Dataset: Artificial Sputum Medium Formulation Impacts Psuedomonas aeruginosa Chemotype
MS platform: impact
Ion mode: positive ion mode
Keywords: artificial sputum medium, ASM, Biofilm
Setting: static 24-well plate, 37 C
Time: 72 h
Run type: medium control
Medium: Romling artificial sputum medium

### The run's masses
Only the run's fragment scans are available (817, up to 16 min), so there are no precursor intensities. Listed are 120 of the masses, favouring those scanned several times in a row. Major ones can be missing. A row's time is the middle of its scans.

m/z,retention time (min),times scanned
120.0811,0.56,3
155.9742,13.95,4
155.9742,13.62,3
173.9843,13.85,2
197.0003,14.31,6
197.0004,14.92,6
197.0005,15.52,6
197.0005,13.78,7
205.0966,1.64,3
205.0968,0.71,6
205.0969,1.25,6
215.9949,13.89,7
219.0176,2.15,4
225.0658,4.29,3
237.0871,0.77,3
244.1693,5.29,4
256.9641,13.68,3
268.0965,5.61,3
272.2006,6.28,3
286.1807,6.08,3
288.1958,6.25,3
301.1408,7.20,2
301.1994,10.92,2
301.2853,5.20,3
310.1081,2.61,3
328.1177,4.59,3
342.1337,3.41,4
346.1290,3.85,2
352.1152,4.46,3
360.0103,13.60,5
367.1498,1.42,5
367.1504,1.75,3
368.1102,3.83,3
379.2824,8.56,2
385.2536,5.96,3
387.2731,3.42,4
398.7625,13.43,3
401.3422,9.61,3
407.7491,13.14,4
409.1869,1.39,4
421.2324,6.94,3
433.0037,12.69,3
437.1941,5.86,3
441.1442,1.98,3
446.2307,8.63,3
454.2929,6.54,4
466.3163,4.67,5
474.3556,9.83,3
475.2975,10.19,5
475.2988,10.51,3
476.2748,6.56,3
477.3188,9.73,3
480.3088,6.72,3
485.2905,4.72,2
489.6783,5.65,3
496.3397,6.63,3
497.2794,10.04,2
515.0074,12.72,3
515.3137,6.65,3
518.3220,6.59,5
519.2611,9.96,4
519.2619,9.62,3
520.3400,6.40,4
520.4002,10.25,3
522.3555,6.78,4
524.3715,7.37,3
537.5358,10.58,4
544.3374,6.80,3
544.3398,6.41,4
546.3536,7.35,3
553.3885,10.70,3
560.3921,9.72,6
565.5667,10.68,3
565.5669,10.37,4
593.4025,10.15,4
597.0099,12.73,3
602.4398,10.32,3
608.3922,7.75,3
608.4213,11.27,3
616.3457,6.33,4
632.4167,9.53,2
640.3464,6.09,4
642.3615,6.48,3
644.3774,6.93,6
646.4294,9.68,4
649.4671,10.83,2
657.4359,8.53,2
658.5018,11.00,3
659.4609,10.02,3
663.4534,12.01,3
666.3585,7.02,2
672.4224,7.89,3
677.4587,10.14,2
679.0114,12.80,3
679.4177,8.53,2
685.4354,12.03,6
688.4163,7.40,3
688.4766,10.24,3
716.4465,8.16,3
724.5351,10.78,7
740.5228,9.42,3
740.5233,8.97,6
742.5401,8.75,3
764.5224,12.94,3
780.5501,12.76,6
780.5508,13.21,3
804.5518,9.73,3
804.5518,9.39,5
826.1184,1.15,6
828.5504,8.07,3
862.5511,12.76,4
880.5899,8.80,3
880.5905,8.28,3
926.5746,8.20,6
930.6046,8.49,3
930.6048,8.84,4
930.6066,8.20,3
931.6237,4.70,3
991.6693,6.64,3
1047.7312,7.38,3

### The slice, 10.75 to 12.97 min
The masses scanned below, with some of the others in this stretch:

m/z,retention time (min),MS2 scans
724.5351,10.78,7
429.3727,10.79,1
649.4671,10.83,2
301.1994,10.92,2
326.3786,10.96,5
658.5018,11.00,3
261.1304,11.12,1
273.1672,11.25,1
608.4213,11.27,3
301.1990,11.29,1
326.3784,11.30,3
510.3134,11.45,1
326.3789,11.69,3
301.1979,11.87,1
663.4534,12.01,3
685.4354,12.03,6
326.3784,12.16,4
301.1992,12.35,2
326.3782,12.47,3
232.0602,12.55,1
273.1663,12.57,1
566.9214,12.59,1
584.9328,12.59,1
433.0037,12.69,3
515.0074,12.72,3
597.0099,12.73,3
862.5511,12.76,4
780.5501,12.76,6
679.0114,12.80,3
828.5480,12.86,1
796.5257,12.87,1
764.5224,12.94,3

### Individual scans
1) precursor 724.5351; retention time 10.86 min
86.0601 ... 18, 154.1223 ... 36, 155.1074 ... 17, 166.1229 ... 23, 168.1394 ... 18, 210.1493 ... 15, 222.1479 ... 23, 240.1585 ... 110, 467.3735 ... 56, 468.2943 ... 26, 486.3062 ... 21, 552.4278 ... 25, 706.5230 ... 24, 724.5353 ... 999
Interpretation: Fragments with one fitting formula: 166.1229 C10H16NO+, 155.1074 C9H15O2+, 86.0601 C4H8NO+.

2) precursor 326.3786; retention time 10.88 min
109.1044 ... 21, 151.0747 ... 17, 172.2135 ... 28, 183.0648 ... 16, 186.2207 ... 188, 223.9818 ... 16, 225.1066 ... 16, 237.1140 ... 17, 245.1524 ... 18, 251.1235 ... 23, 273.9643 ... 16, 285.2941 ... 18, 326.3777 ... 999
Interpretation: Tentative composition C22H48N+.

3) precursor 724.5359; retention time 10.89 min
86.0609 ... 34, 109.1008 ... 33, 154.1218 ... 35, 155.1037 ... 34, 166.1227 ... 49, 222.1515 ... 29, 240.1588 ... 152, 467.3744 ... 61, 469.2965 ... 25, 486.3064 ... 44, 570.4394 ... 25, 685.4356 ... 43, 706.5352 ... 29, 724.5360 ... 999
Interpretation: Fragments with one fitting formula: 166.1227 C10H16NO+, 109.1008 C8H13+, 86.0609 C4H8NO+.

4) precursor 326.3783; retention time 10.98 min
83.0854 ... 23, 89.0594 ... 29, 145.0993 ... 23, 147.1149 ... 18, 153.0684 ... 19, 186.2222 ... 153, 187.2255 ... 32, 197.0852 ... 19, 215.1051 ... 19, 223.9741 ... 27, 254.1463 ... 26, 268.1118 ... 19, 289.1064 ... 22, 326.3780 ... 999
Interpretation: Tentatively Didecyl-dimethylammonium, CCCCCCCCCC[N+](C)(C)CCCCCCCCCC or a related isomer (C22H48N, [M]+).

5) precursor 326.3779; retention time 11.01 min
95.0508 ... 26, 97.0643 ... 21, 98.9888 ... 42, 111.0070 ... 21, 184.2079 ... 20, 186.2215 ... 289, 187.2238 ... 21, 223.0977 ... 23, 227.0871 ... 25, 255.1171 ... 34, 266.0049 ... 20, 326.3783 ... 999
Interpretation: Tentatively Didecyl-dimethylammonium, CCCCCCCCCC[N+](C)(C)CCCCCCCCCC or a related isomer (C22H48N, [M]+).
Peak formulas, by exact mass: 326.3783: C22H48N+ (precursor) | 186.2215: C12H28N+

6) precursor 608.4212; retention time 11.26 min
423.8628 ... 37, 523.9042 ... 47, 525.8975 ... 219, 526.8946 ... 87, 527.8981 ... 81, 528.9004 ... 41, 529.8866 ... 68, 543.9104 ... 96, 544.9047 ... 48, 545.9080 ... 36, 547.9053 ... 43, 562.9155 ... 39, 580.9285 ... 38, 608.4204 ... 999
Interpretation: Tentative composition C36H60NNaO3P+. This ion alone may not settle the call.

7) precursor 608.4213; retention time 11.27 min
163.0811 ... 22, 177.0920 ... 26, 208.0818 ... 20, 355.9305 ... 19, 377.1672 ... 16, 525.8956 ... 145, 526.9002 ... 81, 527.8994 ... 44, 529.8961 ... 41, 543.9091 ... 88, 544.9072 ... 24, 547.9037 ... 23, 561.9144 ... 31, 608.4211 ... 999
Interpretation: Tentative composition C36H60NNaO3P+. This ion alone may not settle the call.

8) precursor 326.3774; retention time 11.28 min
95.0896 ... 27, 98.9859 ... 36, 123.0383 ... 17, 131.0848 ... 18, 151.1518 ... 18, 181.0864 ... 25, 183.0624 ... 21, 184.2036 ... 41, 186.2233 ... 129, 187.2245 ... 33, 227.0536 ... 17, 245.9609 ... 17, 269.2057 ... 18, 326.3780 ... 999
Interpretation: Tentative composition C22H48N+.

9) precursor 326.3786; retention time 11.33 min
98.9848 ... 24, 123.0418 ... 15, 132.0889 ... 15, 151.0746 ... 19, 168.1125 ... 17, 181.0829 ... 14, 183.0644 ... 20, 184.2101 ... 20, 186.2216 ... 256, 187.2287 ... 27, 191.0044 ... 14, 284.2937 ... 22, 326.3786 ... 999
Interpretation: [M]+ of C22H48N; probably Didecyl-dimethylammonium, CCCCCCCCCC[N+](C)(C)CCCCCCCCCC or a near isomer.
Peak formulas, by exact mass: 326.3786: C22H48N+ (precursor) | 186.2216: C12H28N+
Candidates for C22H48N [M]+, with the chance of each: 0.34 Didecyl-dimethylammonium, CCCCCCCCCC[N+](C)(C)CCCCCCCCCC | 0.66 other

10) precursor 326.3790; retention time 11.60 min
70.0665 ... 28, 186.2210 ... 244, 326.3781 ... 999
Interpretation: [M]+ of C22H48N; probably Didecyl-dimethylammonium, CCCCCCCCCC[N+](C)(C)CCCCCCCCCC or a near isomer. Likely class: Organonitrogen compounds. This scan alone may not settle the call.
Peak formulas, by exact mass: 326.3781: C22H48N+ (precursor) | 186.2210: C12H28N+

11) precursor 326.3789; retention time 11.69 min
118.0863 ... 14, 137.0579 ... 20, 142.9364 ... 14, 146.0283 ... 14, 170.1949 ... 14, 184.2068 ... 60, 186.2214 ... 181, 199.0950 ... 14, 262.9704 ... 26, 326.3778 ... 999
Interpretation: Tentatively Didecyl-dimethylammonium, CCCCCCCCCC[N+](C)(C)CCCCCCCCCC or a related isomer (C22H48N, [M]+). Likely class: Organonitrogen compounds.
Peak formulas, by exact mass: 326.3778: C22H48N+ (precursor) | 186.2214: C12H28N+ | 184.2068: C12H26N+

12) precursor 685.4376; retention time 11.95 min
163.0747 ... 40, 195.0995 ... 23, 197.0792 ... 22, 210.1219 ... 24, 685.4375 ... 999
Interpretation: The ion is C42H63NaO4P+. This ion alone may not settle the call.

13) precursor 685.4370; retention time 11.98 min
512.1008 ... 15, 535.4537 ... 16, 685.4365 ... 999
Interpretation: The ion is C42H63NaO4P+. This ion alone may not settle the call.

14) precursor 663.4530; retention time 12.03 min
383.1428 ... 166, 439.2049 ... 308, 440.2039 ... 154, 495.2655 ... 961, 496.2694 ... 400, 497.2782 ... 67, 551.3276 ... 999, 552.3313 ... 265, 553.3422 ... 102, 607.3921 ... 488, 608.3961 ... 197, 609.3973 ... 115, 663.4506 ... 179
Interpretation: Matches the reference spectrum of Tris(2,4-di-tert-butylphenyl)phosphate. Formula C42H63O4P, ion [M+H]+, structure CC(C)(C)c1ccc(OP(=O)(Oc2ccc(C(C)(C)C)cc2C(C)(C)C)Oc2ccc(C(C)(C)C)cc2C(C)(C)C)c(C(C)(C)C)c1. (Organic acids and derivatives > Organic phosphoric acids and derivatives).
Peak formulas, by exact mass: 663.4506: C42H64O4P+ (precursor) | 607.3921: C38H56O4P+ | 551.3276: C34H48O4P+ | 495.2655: C30H40O4P+ | 439.2049: C26H32O4P+ | 383.1428: C22H24O4P+

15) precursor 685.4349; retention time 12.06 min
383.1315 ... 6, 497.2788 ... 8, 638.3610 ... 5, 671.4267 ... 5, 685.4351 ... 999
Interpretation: Elutes with scan 14, and together they fit one molecule, C42H63O4P, as [M+H]+ there and [M+Na]+ here. So this ion is probably C42H63NaO4P+.

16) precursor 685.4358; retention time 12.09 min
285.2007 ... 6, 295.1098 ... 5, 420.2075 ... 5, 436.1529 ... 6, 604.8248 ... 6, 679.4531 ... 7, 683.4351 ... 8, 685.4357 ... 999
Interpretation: Comes out with scan 14, and the two masses fit one molecule, C42H63O4P, as [M+H]+ there and [M+Na]+ here. That would make the ion C42H63NaO4P+.

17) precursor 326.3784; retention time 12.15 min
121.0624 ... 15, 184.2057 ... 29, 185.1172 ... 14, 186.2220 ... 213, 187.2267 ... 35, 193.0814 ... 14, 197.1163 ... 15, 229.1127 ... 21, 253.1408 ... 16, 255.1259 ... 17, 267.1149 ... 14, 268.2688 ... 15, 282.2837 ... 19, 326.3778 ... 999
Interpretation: [M]+ of C22H48N; probably Didecyl-dimethylammonium, CCCCCCCCCC[N+](C)(C)CCCCCCCCCC or a near isomer. Likely class: Organonitrogen compounds. This scan alone may not settle the call.
Peak formulas, by exact mass: 326.3778: C22H48N+ (precursor) | 186.2220: C12H28N+ | 184.2057: C12H26N+
Candidates for C22H48N [M]+, with the chance of each: 0.27 Didecyl-dimethylammonium, CCCCCCCCCC[N+](C)(C)CCCCCCCCCC | 0.73 other

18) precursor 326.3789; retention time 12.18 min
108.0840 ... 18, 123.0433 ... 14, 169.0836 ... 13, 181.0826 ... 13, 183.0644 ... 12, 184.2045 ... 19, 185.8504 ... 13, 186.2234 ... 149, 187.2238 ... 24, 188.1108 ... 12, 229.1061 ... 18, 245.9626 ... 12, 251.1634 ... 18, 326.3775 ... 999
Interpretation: The ion is C22H48N+. This scan alone may not settle the call.

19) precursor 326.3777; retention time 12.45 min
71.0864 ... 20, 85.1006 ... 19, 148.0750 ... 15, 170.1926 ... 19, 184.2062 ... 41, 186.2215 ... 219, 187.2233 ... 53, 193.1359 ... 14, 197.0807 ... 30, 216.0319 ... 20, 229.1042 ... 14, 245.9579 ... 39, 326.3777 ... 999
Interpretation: Tentatively Didecyl-dimethylammonium, CCCCCCCCCC[N+](C)(C)CCCCCCCCCC or a related isomer (C22H48N, [M]+). Likely class: Organonitrogen compounds.
Peak formulas, by exact mass: 326.3777: C22H48N+ (precursor) | 186.2215: C12H28N+ | 184.2062: C12H26N+ | 85.1006: C6H13+ | 71.0864: C5H11+

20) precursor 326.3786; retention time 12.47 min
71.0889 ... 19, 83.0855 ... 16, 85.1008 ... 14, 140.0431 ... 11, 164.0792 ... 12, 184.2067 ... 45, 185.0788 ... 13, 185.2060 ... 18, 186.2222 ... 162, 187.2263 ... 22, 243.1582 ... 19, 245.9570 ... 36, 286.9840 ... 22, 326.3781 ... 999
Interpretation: Tentatively Didecyl-dimethylammonium, CCCCCCCCCC[N+](C)(C)CCCCCCCCCC or a related isomer (C22H48N, [M]+).
Peak formulas, by exact mass: 326.3781: C22H48N+ (precursor) | 186.2222: C12H28N+ | 184.2067: C12H26N+ | 85.1008: C6H13+ | 83.0855: C6H11+
Candidates for C22H48N [M]+, with the chance of each: 0.45 Didecyl-dimethylammonium, CCCCCCCCCC[N+](C)(C)CCCCCCCCCC | 0.55 other

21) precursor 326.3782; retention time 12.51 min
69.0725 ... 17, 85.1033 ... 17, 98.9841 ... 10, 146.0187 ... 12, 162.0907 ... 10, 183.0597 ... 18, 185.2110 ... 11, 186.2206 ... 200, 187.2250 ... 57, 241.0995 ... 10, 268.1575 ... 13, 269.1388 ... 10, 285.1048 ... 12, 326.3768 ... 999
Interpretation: The ion is C22H48N+. This scan alone may not settle the call.

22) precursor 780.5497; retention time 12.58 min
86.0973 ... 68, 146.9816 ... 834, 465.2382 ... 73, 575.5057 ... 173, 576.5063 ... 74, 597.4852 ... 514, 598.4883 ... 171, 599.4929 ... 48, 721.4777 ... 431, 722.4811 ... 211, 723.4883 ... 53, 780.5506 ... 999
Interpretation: Ion C42H80NNaO8P+, likely [M+Na]+ of C42H80NO8P; structure open. Likely class: Glycerophospholipids.
Peak formulas, by exact mass: 780.5506: C42H80NNaO8P+ (precursor) | 721.4777: C39H71NaO8P+ | 575.5057: C37H67O4+ | 465.2382: C23H39NaO6P+ | 146.9816: C2H5NaO4P+ | 86.0973: C5H12N+

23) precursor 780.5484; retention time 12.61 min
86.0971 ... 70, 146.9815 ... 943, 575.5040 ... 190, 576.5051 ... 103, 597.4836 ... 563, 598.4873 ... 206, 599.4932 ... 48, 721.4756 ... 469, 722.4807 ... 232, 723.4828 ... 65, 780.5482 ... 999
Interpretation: Ion C42H80NNaO8P+, likely [M+Na]+ of C42H80NO8P; structure open. Likely class: Glycerophospholipids.
Peak formulas, by exact mass: 780.5482: C42H80NNaO8P+ (precursor) | 721.4756: C39H71NaO8P+ | 146.9815: C2H5NaO4P+ | 86.0971: C5H12N+

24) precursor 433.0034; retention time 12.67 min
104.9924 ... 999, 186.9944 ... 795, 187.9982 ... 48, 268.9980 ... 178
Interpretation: Likely salt cluster ion: C10H15O10Na6+.

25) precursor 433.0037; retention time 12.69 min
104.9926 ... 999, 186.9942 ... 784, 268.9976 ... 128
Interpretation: Likely salt cluster ion: C10H15O10Na6+.

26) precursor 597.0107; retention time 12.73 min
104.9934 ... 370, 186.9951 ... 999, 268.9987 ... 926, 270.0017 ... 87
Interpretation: Likely salt cluster ion: C14H21O14Na8+.

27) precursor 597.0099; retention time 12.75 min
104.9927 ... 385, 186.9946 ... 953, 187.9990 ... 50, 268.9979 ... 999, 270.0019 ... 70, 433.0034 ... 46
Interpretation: Likely salt cluster ion: C14H21O14Na8+.

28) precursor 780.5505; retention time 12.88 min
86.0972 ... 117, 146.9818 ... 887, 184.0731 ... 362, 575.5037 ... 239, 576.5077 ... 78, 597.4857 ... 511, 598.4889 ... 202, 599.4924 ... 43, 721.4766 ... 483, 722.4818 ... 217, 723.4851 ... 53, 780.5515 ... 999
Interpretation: Ion C42H80NNaO8P+, likely [M+Na]+ of C42H80NO8P; structure open. Likely class: Glycerophospholipids.
Peak formulas, by exact mass: 780.5515: C42H80NNaO8P+ (precursor) | 721.4766: C39H71NaO8P+ | 146.9818: C2H5NaO4P+ | 86.0972: C5H12N+

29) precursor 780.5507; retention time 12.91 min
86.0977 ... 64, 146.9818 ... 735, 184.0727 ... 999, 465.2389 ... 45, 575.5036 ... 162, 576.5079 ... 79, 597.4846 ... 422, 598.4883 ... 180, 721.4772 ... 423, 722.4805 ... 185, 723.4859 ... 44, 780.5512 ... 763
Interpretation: Tentative composition C42H80NNaO8P+. Likely class: Glycerophospholipids.
Peak formulas, by exact mass: 780.5512: C42H80NNaO8P+ (precursor) | 721.4772: C39H71NaO8P+ | 465.2389: C23H39NaO6P+ | 146.9818: C2H5NaO4P+

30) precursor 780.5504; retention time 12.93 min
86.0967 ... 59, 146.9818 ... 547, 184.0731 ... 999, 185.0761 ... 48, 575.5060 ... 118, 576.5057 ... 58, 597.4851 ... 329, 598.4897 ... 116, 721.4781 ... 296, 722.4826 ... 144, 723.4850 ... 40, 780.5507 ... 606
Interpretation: Tentative composition C42H80NNaO8P+.
Peak formulas, by exact mass: 780.5507: C42H80NNaO8P+ (precursor) | 721.4781: C39H71NaO8P+ | 575.5060: C37H67O4+ | 146.9818: C2H5NaO4P+ | 86.0967: C5H12N+

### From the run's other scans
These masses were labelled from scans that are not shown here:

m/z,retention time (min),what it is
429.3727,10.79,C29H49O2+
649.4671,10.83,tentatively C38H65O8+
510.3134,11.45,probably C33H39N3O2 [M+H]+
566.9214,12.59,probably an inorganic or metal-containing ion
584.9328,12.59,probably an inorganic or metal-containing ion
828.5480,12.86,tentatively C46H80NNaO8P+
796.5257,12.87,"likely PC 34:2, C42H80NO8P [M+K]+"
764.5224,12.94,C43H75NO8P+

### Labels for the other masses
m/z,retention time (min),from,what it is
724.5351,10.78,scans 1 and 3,unknown
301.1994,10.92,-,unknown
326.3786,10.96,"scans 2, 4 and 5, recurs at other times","tentatively Didecyl-dimethylammonium or an isomer, C22H48N [M]+, usually a lab contaminant (perhaps background, or a peak's tail)"
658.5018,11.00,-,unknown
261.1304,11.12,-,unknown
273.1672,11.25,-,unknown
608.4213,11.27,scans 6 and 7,tentatively C36H60NNaO3P+
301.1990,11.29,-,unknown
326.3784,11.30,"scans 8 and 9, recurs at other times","likely Didecyl-dimethylammonium or an isomer, C22H48N [M]+, usually a lab contaminant (perhaps background, or a peak's tail)"
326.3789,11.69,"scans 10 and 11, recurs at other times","likely Didecyl-dimethylammonium or an isomer, C22H48N [M]+, usually a lab contaminant (perhaps background, or a peak's tail)"
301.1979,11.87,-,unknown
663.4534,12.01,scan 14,"putatively Tris(2,4-di-tert-butylphenyl)phosphate, C42H63O4P [M+H]+, usually a lab contaminant"
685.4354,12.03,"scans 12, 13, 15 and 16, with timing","probably [M+Na]+ of the molecule that gives 663.4534 (putatively Tris(2,4-di-tert-butylphenyl)phosphate), usually a lab contaminant"
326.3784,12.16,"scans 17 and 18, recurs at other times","likely Didecyl-dimethylammonium or an isomer, C22H48N [M]+, usually a lab contaminant (perhaps background, or a peak's tail)"
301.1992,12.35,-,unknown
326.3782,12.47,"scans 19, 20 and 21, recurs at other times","tentatively Didecyl-dimethylammonium or an isomer, C22H48N [M]+, usually a lab contaminant (perhaps background, or a peak's tail)"
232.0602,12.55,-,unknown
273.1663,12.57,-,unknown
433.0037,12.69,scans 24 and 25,probably a salt cluster ion
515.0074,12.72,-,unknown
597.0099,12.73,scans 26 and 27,probably a salt cluster ion
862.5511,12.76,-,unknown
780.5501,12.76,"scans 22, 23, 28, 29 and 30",probably C42H80NO8P [M+Na]+
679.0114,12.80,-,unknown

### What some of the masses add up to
- At 12.01 min, 2 masses probably come from one molecule, putatively Tris(2,4-di-tert-butylphenyl)phosphate (C42H63O4P), usually a lab contaminant: 663.4534 [M+H]+ and 685.4354 [M+Na]+.